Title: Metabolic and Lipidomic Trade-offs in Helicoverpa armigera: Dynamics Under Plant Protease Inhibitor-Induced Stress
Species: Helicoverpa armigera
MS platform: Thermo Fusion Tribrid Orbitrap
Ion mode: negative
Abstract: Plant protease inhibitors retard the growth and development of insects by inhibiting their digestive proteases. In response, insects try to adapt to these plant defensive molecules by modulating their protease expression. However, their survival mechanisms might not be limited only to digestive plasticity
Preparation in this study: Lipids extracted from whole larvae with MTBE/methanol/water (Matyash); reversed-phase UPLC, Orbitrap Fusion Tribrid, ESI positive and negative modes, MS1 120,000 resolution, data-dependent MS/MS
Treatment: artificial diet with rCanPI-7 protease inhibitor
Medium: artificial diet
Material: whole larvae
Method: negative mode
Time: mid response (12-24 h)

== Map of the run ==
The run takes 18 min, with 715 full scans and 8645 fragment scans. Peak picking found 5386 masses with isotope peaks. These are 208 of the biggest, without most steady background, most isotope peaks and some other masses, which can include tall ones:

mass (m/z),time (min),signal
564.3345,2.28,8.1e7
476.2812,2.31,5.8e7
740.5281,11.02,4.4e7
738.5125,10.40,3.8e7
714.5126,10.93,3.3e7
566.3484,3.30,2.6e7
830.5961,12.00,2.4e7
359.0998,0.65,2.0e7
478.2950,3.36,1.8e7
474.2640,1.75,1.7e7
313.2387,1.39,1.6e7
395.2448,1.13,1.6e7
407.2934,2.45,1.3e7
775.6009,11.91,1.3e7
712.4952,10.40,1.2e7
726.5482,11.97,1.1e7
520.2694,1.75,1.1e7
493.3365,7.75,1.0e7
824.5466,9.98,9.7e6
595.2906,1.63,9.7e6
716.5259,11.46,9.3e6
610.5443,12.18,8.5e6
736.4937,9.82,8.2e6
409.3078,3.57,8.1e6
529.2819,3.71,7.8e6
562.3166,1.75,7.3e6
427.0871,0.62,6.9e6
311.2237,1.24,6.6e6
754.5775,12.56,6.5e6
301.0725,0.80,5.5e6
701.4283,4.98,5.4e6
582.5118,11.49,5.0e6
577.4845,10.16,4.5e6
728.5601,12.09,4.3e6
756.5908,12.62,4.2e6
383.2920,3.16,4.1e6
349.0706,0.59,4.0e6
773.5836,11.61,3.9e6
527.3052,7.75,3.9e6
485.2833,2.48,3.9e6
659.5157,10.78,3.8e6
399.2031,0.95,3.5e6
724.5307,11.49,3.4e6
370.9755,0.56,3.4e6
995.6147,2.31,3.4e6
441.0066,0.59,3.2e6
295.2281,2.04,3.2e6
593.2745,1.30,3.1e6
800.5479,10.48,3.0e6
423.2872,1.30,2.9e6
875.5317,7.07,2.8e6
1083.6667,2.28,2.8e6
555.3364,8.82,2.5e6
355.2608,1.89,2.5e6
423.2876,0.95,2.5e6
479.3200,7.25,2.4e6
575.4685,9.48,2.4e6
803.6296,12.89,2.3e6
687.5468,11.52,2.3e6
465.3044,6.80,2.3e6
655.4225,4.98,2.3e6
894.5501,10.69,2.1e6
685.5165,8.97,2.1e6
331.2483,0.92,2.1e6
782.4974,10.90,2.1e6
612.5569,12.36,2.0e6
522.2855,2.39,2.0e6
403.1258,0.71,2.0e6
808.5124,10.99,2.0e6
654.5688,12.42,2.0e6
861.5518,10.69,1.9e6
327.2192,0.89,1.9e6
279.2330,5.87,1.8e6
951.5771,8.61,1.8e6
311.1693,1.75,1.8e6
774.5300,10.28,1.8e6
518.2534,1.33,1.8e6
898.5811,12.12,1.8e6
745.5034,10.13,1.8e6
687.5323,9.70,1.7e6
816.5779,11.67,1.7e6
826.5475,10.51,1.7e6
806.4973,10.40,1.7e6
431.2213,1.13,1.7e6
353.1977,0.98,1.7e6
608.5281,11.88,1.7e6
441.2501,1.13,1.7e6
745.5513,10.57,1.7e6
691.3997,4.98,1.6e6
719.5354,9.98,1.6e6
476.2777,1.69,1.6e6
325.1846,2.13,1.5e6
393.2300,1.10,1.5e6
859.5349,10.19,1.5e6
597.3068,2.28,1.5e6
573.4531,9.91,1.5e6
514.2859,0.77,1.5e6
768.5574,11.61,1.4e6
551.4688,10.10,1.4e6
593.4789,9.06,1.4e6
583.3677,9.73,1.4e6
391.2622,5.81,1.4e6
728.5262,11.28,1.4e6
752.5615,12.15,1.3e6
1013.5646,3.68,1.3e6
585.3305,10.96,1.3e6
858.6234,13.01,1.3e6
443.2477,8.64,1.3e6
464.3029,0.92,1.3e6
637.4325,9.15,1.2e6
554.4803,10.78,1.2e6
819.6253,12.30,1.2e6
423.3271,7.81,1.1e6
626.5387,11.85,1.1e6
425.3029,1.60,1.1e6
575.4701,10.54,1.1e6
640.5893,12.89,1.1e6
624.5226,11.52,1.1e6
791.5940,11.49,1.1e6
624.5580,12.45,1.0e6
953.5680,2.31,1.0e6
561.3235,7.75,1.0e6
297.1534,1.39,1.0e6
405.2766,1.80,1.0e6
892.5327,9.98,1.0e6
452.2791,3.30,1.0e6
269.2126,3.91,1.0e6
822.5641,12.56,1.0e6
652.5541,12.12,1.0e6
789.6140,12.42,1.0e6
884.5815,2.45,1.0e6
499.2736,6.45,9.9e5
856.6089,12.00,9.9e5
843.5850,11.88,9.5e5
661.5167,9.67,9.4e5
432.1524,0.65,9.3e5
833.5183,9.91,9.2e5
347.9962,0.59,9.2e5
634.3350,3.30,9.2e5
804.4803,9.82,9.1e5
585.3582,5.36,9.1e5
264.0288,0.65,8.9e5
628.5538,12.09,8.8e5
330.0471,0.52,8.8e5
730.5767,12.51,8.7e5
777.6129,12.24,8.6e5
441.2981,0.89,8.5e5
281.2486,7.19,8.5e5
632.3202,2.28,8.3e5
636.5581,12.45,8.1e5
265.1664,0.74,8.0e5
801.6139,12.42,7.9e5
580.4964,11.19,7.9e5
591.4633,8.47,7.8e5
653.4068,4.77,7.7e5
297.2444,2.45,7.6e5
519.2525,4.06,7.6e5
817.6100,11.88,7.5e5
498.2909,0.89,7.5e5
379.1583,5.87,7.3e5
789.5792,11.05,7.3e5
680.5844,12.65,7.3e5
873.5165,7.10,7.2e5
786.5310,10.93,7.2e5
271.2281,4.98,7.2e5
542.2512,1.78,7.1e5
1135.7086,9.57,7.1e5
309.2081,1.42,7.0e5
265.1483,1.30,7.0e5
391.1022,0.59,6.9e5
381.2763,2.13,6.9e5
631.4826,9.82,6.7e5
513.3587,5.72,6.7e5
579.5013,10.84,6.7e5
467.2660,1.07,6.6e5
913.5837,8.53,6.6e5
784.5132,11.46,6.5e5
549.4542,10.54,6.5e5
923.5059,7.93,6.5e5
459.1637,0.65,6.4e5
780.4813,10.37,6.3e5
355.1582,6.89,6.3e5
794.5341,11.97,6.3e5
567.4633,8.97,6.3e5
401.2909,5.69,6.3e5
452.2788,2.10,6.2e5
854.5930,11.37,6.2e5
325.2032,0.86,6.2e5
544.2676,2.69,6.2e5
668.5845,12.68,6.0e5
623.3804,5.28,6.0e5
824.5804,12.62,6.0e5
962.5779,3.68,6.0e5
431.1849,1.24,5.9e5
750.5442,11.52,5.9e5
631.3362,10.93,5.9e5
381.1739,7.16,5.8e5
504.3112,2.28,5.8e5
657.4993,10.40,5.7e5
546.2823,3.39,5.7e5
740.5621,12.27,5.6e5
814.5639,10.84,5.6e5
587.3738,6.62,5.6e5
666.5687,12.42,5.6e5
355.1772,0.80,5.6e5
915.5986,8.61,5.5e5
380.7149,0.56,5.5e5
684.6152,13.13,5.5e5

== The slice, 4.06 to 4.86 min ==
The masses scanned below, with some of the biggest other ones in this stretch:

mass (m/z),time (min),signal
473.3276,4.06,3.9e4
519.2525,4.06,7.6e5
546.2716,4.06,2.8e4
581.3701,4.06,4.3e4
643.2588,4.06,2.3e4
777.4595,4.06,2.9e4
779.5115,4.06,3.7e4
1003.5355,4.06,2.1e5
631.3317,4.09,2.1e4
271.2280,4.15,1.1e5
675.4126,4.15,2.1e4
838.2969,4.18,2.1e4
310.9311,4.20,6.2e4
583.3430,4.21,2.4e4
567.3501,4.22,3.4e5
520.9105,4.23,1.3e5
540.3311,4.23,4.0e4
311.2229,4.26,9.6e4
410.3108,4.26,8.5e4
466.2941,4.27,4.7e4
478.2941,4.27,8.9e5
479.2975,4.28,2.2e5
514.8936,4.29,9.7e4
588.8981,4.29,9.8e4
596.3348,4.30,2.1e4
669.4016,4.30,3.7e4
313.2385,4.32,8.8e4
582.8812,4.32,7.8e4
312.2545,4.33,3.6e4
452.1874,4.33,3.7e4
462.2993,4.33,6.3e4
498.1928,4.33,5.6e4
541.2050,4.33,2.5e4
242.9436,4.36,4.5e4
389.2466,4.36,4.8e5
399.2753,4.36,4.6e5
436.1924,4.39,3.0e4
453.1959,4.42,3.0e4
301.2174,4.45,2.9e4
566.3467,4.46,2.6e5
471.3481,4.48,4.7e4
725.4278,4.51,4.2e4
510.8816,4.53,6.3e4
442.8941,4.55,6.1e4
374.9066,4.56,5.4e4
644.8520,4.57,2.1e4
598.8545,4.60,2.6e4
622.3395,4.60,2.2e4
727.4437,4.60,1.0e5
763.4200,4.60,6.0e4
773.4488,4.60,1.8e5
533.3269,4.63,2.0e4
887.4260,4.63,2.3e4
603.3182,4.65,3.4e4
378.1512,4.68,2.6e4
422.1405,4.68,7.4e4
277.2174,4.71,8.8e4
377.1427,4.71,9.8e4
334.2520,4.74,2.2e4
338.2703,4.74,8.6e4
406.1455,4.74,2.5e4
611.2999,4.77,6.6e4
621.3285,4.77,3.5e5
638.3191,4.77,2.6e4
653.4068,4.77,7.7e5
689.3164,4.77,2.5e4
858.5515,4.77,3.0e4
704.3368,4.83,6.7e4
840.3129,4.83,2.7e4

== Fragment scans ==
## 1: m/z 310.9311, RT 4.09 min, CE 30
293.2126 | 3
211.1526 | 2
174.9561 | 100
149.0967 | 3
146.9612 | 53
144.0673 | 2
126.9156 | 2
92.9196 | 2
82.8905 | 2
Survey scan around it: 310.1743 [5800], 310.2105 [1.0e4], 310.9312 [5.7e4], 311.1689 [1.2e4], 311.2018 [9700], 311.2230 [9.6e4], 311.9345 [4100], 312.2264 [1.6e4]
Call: Reads as inorganic or metal-containing ion. Estimated probability 0.80. The spectrum may be mixed.

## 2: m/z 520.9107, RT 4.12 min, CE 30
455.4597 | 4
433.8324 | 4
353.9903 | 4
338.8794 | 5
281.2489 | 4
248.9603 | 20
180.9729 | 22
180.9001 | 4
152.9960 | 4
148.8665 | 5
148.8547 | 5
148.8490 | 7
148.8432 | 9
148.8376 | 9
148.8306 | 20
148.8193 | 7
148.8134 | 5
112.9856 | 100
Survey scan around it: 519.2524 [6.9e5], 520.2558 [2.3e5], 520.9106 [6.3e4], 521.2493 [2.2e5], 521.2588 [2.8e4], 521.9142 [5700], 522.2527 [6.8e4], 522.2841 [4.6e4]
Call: Reads as inorganic or metal-containing ion. Estimated probability 0.80. The spectrum may be mixed.

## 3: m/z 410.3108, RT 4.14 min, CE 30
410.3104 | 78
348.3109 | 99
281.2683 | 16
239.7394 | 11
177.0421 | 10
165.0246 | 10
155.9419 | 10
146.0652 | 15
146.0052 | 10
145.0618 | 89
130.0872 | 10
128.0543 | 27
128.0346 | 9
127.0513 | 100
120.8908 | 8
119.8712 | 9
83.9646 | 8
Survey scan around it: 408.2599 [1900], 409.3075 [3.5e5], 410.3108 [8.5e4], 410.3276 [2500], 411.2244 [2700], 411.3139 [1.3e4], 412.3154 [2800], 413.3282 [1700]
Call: Mass differences fit C5H7NO3 to 281.2683. A weak lead: FA 18:1 amide of glutamine, C23H42N2O4, [M-H]-. The selected precursor is its M+1 isotope peak. Estimated probability 0.57.

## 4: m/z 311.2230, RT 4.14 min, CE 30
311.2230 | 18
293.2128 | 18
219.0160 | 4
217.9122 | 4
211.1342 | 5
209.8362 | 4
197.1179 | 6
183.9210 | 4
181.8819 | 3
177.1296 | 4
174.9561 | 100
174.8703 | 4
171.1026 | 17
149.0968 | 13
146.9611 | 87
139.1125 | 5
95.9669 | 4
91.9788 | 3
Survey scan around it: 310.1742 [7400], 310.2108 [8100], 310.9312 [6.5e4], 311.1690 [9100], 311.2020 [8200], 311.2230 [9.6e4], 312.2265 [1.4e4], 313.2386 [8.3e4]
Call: Mass differences fit H2O to 293.2128. Best ion formula, uncertain: C18H31O4-. Some main peaks are unassigned, so the spectrum may be mixed.

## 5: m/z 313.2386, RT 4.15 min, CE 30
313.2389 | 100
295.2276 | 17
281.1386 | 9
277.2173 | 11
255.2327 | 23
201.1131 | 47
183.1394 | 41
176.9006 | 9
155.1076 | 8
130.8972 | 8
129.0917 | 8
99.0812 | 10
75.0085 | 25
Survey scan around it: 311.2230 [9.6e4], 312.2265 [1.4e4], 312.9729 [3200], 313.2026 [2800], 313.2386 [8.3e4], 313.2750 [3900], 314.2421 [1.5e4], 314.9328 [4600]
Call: Mass differences fit H2O to 295.2276, 2 H2O to 277.2173. Probably FA 18:1;O2, C18H34O4, as [M-H]-. Estimated probability 0.77.

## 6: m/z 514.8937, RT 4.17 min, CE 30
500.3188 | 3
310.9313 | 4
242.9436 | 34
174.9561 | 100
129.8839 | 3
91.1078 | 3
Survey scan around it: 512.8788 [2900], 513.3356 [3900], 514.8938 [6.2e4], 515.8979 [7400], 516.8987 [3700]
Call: Reads as inorganic or metal-containing ion. Estimated probability 0.80.

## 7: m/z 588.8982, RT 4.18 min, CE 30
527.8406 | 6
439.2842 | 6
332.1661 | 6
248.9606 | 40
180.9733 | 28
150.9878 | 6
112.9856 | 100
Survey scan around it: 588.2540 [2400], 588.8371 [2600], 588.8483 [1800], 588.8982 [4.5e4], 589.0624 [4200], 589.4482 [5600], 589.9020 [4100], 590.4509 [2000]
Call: Reads as inorganic or metal-containing ion. Estimated probability 0.80.

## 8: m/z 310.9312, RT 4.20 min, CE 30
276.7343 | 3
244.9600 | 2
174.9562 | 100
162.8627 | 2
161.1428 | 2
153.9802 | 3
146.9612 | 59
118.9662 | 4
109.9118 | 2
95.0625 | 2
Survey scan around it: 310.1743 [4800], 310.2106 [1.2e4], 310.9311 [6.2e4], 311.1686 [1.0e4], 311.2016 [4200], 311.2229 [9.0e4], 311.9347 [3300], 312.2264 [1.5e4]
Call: Reads as inorganic or metal-containing ion. Estimated probability 0.80. The spectrum may be mixed.

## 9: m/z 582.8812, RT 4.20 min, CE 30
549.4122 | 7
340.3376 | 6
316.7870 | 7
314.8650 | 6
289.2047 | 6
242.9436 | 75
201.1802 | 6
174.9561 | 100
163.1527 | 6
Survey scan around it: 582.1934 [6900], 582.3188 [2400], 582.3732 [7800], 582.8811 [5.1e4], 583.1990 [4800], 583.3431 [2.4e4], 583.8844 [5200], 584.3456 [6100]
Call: Reads as inorganic or metal-containing ion. Estimated probability 0.65.

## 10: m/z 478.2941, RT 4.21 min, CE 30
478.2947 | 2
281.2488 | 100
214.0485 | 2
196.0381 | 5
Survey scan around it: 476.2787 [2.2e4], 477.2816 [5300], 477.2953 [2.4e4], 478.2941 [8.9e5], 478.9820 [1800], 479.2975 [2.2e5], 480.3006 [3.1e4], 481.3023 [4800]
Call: A weak lead: LPE 18:1, C23H46NO7P, [M-H]-. Estimated probability 0.56.

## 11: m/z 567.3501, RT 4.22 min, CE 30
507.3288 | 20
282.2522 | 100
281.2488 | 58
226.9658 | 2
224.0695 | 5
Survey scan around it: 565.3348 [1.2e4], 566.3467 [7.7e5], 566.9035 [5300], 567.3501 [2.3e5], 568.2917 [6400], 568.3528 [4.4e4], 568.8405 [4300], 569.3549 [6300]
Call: Mass differences fit C2H4O2 to 507.3288. Composition C27H53NO9P-; not identified further. The selected precursor is its M+1 isotope peak.

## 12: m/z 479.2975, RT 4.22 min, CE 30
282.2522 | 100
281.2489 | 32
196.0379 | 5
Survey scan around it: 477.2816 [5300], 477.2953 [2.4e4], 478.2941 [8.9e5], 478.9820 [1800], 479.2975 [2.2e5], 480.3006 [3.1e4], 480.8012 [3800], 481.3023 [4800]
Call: Composition C23H45NO7P-; not identified further. The selected precursor is its M+1 isotope peak.

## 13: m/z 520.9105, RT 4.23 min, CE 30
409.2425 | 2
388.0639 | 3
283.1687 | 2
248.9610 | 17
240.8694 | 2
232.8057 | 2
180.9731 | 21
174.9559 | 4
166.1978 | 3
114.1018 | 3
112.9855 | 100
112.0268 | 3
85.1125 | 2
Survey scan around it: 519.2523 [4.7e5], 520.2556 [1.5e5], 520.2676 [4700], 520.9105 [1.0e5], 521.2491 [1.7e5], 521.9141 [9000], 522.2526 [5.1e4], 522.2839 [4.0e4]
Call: Reads as inorganic or metal-containing ion. Estimated probability 0.80. The spectrum may be mixed.

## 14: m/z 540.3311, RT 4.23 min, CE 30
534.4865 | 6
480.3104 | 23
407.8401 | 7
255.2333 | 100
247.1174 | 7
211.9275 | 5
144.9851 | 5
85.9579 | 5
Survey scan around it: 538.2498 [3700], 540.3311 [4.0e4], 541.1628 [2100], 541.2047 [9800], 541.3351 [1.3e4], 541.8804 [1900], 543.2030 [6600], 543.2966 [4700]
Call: lysophosphatidylcholine; LPC 16:0; C24H50NO7P; [M+HCOO]-. The spectrum gives chain length, not branching or attachment site.

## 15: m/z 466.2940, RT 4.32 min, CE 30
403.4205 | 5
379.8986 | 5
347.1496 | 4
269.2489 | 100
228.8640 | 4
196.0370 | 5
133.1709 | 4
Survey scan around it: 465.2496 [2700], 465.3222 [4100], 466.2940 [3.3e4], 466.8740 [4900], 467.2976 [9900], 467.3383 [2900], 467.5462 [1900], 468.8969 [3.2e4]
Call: LPE 17:0, C22H46NO7P, [M-H]-; lysophosphatidylethanolamine by its class-specific fragments.

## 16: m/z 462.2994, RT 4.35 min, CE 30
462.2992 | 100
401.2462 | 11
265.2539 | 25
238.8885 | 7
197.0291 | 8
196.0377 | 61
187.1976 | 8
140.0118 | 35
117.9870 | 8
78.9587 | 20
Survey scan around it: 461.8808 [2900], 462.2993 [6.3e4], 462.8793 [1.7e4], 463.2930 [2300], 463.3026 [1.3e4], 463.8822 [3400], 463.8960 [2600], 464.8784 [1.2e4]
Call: Composition C23H45NO6P-; not identified further. Estimated probability 0.99. Class: Glycerophospholipids.

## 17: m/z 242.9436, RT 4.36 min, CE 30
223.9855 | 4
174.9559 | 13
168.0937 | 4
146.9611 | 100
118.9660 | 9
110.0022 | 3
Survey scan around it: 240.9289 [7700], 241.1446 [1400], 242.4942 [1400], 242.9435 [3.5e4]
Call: Reads as inorganic or metal-containing ion. This scan alone may not settle the call. Estimated probability 0.78.

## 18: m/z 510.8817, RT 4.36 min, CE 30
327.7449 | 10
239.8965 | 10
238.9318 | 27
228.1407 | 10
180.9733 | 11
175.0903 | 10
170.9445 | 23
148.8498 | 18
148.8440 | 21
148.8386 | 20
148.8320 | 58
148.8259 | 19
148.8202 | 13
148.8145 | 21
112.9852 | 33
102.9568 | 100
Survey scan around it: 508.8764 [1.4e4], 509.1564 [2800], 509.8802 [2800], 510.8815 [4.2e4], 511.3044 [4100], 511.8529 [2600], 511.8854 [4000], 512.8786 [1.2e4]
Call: Reads as inorganic or metal-containing ion. Estimated probability 0.80.

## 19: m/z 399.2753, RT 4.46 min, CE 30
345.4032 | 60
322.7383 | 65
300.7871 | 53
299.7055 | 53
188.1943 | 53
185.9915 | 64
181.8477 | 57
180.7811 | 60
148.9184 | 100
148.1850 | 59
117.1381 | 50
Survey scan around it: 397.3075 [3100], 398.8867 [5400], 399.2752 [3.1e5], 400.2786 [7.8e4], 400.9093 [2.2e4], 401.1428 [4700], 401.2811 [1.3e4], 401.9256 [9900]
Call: Best ion formula, uncertain: C22H39O6-. Some main peaks are unassigned, so the spectrum may be mixed.

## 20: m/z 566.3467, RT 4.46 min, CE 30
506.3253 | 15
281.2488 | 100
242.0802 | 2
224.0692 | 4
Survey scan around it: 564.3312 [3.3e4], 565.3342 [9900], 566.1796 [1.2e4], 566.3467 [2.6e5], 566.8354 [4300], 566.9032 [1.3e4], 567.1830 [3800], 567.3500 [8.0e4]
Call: [M+HCOO]- of LPC 18:1, C26H52NO7P (rule-based lipid annotation).

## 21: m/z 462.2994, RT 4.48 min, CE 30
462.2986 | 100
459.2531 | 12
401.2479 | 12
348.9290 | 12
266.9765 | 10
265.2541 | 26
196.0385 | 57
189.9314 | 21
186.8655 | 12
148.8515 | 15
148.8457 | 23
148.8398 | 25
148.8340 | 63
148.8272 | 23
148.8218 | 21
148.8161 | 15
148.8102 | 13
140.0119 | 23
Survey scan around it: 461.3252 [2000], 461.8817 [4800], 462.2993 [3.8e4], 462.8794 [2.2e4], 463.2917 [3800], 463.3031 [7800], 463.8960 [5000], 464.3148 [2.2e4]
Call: Best ion formula, uncertain: C23H45NO6P-. This scan alone may not settle the call. Some main peaks are unassigned, so the spectrum may be mixed.

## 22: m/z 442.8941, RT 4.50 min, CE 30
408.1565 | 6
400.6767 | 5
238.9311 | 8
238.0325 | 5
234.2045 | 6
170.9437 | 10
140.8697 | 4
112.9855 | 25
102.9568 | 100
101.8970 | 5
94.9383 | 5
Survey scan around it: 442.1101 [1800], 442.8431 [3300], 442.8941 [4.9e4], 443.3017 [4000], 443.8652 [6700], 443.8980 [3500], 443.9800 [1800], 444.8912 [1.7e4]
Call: Reads as inorganic or metal-containing ion. Estimated probability 0.80.

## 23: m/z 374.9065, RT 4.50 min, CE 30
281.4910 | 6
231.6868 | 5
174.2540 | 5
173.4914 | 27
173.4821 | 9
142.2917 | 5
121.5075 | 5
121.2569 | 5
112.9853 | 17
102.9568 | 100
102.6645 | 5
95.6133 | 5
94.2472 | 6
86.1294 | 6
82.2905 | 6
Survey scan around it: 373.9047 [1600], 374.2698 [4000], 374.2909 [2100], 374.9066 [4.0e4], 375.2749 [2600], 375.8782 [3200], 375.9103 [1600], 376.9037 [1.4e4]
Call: Probably not a sample metabolite as such: salt cluster ion, C5H5O10ClNa5-. Estimated probability 0.97.

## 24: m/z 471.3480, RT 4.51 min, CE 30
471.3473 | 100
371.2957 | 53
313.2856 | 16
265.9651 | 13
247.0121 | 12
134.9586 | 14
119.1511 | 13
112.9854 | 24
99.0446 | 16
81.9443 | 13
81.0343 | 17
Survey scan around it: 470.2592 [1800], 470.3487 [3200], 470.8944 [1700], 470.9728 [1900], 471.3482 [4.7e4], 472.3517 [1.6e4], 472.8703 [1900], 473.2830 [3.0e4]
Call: Best ion formula, uncertain: C30H47O4-. This scan alone may not settle the call.

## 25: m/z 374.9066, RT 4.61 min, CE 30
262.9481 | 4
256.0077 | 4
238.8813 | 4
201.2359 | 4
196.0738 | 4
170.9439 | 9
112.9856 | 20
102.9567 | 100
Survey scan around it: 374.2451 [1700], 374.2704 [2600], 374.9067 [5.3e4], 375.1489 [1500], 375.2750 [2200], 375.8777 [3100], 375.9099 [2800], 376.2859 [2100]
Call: Probably not a sample metabolite as such: salt cluster ion, C5H5O10ClNa5-. Estimated probability 0.97.

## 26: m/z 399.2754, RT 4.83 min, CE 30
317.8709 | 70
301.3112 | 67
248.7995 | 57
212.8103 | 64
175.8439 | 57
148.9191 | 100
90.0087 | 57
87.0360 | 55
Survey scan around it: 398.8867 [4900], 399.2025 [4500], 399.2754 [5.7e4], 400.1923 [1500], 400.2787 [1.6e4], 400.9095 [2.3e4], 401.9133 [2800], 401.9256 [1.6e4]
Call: Best ion formula, uncertain: C22H39O6-. This scan alone may not settle the call. Some main peaks are unassigned, so the spectrum may be mixed.

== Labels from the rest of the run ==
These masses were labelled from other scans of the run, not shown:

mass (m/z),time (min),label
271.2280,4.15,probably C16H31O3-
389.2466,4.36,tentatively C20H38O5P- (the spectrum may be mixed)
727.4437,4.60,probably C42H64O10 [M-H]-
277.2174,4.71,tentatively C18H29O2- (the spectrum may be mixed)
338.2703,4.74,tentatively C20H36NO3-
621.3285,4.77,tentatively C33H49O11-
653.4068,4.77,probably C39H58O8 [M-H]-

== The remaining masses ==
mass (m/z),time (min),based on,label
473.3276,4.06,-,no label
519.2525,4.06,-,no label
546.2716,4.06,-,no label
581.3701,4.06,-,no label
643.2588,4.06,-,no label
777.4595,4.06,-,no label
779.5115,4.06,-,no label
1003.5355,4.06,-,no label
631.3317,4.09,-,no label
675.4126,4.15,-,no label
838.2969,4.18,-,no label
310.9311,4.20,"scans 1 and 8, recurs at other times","probably an inorganic or metal-containing ion (perhaps background, or a peak's tail)"
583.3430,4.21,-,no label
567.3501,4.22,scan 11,perhaps an isotope peak of C27H53NO9P-
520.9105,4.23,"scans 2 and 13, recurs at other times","probably an inorganic or metal-containing ion (perhaps background, or a peak's tail)"
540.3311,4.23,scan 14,"LPC 16:0, C24H50NO7P [M+HCOO]-"
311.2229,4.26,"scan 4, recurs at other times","tentatively C18H31O4- (the spectrum may be mixed) (perhaps background, or a peak's tail)"
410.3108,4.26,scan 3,perhaps an isotope peak of C23H41N2O4-
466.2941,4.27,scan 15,"LPE 17:0, C22H46NO7P [M-H]-"
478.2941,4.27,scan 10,"tentatively LPE 18:1, C23H46NO7P [M-H]-"
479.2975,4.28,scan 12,perhaps an isotope peak of C23H45NO7P-
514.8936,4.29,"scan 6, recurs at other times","probably an inorganic or metal-containing ion (perhaps background, or a peak's tail)"
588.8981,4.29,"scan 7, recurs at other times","probably an inorganic or metal-containing ion (perhaps background, or a peak's tail)"
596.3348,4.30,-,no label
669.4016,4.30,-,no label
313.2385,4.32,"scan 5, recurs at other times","likely FA 18:1;O2, C18H34O4 [M-H]- (perhaps background, or a peak's tail)"
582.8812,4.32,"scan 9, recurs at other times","probably an inorganic or metal-containing ion (perhaps background, or a peak's tail)"
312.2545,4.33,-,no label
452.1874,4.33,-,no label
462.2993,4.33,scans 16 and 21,C23H45NO6P-
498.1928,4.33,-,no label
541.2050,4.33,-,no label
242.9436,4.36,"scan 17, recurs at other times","probably an inorganic or metal-containing ion (perhaps background, or a peak's tail)"
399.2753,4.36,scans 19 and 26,tentatively C22H39O6- (the spectrum may be mixed)
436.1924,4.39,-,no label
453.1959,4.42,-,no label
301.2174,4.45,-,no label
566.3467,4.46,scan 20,"LPC 18:1, C26H52NO7P [M+HCOO]-"
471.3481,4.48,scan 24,tentatively C30H47O4-
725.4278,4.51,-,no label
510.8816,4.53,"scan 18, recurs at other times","probably an inorganic or metal-containing ion (perhaps background, or a peak's tail)"
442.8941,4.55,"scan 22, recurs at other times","probably an inorganic or metal-containing ion (perhaps background, or a peak's tail)"
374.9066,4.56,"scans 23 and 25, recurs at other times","probably a salt cluster ion (perhaps background, or a peak's tail)"
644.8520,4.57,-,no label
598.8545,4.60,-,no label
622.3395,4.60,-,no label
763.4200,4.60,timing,probably [M+Cl]- of the molecule that gives 727.4437 (C42H64O10)
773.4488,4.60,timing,probably [M+HCOO]- of the molecule that gives 727.4437 (C42H64O10)
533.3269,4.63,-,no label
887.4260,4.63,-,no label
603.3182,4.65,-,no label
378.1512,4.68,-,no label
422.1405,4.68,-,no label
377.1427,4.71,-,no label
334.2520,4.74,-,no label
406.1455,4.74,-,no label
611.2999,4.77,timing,probably [M+Cl]- of the molecule that gives 621.3285 (tentatively C32H48O9)
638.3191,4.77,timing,probably [M+NO3]- of the molecule that gives 621.3285 (tentatively C32H48O9)
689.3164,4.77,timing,probably [M+HCOO+HCOONa]- of the molecule that gives 621.3285 (tentatively C32H48O9)
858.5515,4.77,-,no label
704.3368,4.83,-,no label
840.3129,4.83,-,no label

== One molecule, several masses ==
- At 4.60 min, 3 masses probably come from one molecule, C42H64O10: 727.4437 [M-H]-, 773.4488 [M+HCOO]- and 763.4200 [M+Cl]-.
- At 4.77 min, 4 masses probably come from one molecule, C32H48O9: 621.3285 [M+HCOO]-, 611.2999 [M+Cl]-, 638.3191 [M+NO3]- and 689.3164 [M+HCOO+HCOONa]-.